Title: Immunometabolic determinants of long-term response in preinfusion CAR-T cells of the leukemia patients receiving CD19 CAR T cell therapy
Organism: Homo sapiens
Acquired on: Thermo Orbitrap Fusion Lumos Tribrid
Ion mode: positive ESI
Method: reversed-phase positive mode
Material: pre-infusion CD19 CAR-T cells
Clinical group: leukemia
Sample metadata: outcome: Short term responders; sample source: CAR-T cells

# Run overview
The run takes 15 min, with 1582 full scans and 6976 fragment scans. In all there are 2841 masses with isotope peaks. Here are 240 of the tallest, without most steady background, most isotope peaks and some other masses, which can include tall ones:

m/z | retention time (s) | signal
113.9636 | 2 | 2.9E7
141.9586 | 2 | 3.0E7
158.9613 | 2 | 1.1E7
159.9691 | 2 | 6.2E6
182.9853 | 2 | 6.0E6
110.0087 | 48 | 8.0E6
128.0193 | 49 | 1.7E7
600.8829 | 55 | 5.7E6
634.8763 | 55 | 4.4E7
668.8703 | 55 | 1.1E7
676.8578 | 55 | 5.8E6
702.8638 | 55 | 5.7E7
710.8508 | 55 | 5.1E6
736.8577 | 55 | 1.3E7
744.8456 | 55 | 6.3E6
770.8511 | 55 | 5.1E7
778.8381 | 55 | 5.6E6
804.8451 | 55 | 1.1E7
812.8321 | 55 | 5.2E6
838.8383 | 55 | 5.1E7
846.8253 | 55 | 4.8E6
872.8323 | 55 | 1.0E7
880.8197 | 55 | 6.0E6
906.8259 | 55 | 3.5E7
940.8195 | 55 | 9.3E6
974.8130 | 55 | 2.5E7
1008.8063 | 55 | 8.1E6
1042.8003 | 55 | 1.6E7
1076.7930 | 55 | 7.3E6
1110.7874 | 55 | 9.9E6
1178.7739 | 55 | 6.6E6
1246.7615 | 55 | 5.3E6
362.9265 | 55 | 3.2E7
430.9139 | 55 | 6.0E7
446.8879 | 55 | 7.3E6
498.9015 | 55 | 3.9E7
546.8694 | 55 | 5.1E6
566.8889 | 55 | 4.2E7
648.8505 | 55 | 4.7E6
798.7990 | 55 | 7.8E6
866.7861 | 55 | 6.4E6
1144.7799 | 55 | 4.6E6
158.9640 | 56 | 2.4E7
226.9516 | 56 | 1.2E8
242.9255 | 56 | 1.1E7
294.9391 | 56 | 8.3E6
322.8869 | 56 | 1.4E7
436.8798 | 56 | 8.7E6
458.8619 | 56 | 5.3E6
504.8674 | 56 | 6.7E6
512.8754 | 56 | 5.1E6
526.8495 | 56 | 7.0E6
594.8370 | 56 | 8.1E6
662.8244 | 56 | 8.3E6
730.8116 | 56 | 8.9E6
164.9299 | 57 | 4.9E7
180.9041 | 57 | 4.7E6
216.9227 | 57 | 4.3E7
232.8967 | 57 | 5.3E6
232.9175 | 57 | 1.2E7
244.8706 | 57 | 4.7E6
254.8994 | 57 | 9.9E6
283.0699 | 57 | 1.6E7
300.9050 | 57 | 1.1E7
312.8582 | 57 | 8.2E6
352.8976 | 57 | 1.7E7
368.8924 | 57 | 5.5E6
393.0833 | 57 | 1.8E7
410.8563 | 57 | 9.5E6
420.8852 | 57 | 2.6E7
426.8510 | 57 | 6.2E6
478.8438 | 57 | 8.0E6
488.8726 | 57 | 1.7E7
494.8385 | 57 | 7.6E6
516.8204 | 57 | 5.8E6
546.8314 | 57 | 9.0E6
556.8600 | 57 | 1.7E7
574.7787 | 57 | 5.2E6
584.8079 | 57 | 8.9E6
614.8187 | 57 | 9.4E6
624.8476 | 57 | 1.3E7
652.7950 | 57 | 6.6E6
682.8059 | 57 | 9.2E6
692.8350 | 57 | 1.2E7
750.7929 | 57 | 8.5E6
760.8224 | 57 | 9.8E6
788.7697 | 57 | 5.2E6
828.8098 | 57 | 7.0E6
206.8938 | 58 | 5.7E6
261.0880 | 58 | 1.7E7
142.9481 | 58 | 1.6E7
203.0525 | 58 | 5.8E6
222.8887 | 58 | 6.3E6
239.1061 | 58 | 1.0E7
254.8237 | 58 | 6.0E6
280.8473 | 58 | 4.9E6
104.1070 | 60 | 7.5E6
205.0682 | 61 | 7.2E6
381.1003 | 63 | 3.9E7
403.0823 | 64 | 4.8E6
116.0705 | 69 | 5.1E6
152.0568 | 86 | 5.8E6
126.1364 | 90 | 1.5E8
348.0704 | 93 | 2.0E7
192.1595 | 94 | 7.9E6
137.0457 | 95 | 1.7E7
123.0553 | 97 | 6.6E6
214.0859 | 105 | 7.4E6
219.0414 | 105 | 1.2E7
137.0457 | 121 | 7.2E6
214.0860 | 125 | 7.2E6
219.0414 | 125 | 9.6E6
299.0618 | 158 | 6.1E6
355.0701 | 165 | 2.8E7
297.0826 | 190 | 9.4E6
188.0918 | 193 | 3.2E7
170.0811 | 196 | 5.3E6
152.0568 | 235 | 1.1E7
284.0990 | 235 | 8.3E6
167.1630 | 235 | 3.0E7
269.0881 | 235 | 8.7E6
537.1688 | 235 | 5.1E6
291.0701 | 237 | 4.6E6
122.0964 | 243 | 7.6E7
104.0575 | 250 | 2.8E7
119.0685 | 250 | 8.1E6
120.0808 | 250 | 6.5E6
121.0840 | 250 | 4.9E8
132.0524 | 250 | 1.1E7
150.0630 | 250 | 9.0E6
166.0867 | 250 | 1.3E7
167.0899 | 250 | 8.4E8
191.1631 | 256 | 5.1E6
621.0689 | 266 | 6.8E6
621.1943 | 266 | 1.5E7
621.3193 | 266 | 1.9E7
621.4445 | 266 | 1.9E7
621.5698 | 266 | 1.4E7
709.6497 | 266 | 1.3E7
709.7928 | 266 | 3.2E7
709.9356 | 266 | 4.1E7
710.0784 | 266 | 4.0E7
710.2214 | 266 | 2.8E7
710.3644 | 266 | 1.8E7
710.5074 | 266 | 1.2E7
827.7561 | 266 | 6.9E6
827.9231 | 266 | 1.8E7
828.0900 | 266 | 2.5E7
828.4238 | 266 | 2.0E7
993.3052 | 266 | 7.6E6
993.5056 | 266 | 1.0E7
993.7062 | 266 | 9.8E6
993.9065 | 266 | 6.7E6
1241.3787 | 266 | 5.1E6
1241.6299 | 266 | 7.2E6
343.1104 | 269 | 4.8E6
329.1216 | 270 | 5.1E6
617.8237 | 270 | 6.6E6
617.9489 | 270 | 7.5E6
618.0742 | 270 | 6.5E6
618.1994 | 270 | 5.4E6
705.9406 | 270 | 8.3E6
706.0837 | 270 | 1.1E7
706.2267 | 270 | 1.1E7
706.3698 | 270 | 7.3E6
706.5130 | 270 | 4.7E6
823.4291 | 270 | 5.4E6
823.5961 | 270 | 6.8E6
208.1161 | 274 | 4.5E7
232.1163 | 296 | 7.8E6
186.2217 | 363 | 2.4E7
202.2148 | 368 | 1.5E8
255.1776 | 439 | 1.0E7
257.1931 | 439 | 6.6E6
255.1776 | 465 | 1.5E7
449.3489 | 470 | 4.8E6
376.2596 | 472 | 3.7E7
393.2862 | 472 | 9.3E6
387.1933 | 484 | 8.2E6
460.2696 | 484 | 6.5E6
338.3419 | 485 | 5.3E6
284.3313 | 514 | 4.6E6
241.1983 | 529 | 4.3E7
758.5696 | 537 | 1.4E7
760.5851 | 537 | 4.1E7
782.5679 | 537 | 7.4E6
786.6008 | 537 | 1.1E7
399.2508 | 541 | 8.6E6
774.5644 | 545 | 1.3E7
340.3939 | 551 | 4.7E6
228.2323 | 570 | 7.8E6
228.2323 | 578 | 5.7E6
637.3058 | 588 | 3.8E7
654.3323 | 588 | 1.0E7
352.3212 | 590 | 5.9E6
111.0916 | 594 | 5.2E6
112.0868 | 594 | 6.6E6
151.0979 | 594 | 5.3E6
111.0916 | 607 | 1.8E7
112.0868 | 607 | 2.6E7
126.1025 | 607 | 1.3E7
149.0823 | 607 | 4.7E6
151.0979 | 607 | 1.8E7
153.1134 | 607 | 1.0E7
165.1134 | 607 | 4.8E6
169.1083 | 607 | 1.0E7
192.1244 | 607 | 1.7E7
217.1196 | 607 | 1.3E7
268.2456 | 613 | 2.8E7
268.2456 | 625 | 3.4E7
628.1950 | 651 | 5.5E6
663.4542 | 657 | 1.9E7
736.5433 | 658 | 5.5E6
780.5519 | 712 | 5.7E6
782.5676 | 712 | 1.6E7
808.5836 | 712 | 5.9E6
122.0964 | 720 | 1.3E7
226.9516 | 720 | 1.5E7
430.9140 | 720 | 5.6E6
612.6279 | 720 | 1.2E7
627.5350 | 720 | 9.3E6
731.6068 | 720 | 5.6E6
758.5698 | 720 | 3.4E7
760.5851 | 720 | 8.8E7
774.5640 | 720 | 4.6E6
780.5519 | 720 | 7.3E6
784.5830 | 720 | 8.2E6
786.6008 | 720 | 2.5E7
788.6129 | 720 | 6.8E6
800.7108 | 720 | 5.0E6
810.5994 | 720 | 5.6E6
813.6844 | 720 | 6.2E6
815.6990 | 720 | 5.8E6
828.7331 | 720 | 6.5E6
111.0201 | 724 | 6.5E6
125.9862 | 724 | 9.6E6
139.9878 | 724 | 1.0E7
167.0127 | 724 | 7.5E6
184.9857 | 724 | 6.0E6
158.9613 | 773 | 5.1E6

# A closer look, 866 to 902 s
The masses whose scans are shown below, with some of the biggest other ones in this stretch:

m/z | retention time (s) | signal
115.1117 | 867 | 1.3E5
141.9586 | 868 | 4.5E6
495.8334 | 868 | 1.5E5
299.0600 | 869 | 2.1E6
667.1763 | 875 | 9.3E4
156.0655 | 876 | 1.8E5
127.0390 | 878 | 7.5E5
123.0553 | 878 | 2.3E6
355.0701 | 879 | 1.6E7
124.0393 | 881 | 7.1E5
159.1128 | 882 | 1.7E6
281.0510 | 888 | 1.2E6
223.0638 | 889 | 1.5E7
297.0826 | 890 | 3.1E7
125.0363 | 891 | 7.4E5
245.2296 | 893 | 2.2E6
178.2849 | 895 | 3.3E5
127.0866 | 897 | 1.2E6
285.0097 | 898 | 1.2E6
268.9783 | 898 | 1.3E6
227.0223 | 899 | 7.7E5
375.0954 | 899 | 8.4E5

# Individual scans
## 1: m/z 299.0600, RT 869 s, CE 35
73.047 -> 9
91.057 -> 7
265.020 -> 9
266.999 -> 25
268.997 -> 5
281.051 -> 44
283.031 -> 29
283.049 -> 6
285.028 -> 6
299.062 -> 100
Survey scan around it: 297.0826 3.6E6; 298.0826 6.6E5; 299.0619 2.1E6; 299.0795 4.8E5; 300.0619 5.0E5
Likely metal adduct ion. (p = 0.52)

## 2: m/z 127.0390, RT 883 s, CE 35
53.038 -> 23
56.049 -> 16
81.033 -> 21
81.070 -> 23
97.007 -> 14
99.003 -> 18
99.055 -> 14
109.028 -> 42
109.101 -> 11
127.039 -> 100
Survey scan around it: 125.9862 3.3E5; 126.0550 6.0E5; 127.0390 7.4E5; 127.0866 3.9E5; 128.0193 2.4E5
Composition C6H7O3+; not identified further. The spectrum may be mixed.

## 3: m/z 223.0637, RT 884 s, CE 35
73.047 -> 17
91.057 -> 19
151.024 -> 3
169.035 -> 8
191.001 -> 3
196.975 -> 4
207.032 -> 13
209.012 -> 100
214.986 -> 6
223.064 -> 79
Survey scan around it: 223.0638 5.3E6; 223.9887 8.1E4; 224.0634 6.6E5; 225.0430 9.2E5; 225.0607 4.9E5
Likely metal adduct ion. (p = 0.55)

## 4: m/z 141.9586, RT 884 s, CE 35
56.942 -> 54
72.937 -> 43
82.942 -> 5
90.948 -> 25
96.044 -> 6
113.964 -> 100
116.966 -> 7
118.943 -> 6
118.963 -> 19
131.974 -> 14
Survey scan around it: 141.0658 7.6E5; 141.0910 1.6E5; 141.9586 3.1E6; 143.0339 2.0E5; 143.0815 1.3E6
Reads as iron adduct ion (FeC3H4NO2+). (p = 0.97)

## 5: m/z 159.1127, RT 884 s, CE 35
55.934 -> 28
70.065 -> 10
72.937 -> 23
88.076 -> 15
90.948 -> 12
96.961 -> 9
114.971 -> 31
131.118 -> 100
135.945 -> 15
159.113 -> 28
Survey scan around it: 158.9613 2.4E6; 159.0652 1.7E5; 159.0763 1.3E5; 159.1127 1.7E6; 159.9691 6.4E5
[M+H]+ of C7H14N2O2; a weak lead is 4-(2-hydroxyethyl)piperazine-1-carbaldehyde, O=CN1CCN(CCO)CC1 or something close to it. (p = 0.52) The spectrum may be mixed.
Peak formulas, by exact mass:
  70.065 = C4H8N+
  88.076 = C4H10NO+
  131.118 = C6H15N2O+
  159.113 = C7H15N2O2+ precursor
Chance of each structure for C7H14N2O2 [M+H]+:
  4-(2-hydroxyethyl)piperazine-1-carbaldehyde, O=CN1CCN(CCO)CC1 (0.39)
  2-(2-hydroxyethyl)piperazine-1-carbaldehyde, O=CN1CCNCC1CCO (0.03)
  none of these (0.58)

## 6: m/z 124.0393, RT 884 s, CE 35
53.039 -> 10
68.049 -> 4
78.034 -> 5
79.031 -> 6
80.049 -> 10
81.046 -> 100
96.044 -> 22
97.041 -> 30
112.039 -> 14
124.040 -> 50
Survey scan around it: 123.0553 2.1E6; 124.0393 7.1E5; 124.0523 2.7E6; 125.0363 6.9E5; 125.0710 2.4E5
Likely formula C6H5NO2 ([M+H]+, ion C6H6NO2+). The spectrum may be mixed.

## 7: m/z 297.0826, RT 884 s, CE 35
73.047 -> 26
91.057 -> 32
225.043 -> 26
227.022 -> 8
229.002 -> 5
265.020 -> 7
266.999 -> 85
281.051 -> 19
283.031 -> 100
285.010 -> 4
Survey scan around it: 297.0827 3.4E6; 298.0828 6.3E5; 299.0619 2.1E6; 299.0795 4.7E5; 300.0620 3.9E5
Likely siloxane background ion. (p = 0.95)

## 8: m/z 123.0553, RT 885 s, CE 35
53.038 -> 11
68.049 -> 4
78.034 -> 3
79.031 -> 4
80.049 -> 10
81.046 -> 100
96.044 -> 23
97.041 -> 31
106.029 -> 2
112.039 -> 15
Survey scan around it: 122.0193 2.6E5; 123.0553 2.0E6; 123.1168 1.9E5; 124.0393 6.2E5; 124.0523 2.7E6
Composition C6H7N2O+; not identified further. Much of the strong signal is not assigned to this ion.

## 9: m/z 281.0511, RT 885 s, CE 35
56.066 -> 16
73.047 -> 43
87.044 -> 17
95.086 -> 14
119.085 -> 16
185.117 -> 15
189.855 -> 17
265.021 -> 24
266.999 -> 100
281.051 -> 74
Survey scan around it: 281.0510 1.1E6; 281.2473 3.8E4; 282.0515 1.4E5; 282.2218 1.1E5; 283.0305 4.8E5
Likely siloxane background ion. This scan alone may not settle the call. (p = 0.93)

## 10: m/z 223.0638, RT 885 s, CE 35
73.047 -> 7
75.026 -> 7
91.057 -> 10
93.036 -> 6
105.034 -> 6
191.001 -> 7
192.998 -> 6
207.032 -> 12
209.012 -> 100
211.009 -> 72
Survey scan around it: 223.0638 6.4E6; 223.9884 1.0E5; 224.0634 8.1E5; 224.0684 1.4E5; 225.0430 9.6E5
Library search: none. Formula: undetermined.

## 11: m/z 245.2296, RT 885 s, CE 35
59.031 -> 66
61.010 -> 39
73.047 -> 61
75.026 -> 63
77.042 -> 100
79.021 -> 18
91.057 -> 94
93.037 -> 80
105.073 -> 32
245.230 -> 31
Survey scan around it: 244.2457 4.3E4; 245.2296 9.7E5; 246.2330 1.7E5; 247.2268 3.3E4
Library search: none. Formula: undetermined.

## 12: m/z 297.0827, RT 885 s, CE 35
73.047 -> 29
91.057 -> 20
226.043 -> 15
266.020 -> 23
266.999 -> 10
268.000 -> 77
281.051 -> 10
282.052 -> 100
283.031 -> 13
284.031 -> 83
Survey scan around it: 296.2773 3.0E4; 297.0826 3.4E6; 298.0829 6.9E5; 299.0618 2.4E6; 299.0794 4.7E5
Likely metal adduct ion. (p = 0.81)

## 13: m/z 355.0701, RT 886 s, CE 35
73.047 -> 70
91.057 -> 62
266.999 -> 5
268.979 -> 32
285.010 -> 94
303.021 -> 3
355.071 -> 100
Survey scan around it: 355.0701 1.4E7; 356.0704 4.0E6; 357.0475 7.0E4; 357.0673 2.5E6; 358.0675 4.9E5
Likely siloxane background ion. (p = 0.95)

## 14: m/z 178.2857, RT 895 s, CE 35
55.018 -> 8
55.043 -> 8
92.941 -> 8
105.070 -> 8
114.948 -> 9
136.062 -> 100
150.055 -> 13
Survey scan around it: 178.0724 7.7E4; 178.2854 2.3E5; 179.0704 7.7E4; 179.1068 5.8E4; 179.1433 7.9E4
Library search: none. Formula: undetermined.

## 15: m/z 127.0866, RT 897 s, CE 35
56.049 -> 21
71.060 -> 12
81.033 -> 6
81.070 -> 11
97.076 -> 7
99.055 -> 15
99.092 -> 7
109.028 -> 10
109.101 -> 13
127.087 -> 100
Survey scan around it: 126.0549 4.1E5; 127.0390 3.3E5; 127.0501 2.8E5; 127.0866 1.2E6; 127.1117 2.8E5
Ion formula probably C6H11N2O+. (p = 0.75) The spectrum may be mixed.
Peak formulas, by exact mass:
  56.049 = C3H6N+
  71.060 = C3H7N2+
  81.033 = C5H5O+
  97.076 = C5H9N2+
  99.055 = C4H7N2O+
  99.092 = C5H11N2+
  127.087 = C6H11N2O+ precursor

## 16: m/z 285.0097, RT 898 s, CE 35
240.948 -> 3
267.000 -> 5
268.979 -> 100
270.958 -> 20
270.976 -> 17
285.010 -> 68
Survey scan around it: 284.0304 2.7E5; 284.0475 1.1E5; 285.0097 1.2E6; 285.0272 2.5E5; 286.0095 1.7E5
Likely inorganic or metal-containing ion. (p = 0.80)

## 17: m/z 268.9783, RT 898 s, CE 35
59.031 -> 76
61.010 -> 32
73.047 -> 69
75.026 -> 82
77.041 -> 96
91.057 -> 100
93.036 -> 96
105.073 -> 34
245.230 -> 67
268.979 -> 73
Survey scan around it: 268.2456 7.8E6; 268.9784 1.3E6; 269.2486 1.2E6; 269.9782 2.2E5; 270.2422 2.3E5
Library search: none. Formula: undetermined. The spectrum may be mixed.

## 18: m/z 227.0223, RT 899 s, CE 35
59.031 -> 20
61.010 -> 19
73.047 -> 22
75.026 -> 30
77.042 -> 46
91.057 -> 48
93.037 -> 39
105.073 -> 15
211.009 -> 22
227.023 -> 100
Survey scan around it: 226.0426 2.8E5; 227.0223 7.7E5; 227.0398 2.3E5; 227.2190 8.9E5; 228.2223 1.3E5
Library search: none. Ranked ion formulas (unconfirmed): C6H11O7S+ 0.89. Assuming C6H11O7S+: assigned product ions: 93.037 C3H9OS+, 77.042 C3H9S+, 75.026 C3H7S+, 61.010 C2H5S+. The spectrum may be mixed.

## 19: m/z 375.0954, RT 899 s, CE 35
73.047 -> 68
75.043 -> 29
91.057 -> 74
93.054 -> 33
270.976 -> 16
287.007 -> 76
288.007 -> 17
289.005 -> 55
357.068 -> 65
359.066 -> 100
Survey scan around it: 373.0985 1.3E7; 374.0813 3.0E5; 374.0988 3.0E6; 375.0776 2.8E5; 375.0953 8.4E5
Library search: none. Formula: undetermined. By mass alone: 93.054 C3H9O3+, 75.043 C3H7O2+.

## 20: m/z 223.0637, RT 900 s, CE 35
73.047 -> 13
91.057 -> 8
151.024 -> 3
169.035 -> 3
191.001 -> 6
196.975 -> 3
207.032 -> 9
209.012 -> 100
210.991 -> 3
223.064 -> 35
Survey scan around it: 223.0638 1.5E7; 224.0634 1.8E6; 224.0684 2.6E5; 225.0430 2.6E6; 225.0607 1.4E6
Likely metal adduct ion. (p = 0.55)

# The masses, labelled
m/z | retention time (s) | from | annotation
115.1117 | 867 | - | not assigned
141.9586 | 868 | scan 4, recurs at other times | probably an iron adduct ion (perhaps background, or a peak's tail)
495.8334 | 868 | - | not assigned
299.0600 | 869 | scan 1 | probably a metal adduct ion
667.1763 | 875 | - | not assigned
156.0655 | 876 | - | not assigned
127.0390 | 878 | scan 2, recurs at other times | probably C6H7O3+ (the spectrum may be mixed) (perhaps background, or a peak's tail)
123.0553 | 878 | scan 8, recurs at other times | probably C6H7N2O+ (the spectrum may be mixed) (perhaps background, or a peak's tail)
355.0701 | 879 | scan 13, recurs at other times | probably a siloxane background ion (perhaps background, or a peak's tail)
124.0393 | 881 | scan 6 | probably C6H5NO2 [M+H]+ (the spectrum may be mixed)
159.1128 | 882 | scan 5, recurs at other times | tentatively 4-(2-hydroxyethyl)piperazine-1-carbaldehyde or an isomer, C7H14N2O2 [M+H]+ (the spectrum may be mixed), usually a lab contaminant (perhaps background, or a peak's tail)
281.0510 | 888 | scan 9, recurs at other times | probably a siloxane background ion (perhaps background, or a peak's tail)
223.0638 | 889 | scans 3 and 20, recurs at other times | probably a metal adduct ion (perhaps background, or a peak's tail)
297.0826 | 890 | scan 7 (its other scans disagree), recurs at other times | probably a siloxane background ion (perhaps background, or a peak's tail)
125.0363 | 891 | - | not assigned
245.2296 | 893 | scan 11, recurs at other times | not assigned (perhaps background, or a peak's tail)
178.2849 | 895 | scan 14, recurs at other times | not assigned (perhaps background, or a peak's tail)
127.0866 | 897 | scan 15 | tentatively C6H11N2O+ (the spectrum may be mixed)
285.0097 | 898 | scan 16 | probably an inorganic or metal-containing ion
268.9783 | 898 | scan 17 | not assigned
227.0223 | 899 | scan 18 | not assigned
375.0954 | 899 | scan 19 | not assigned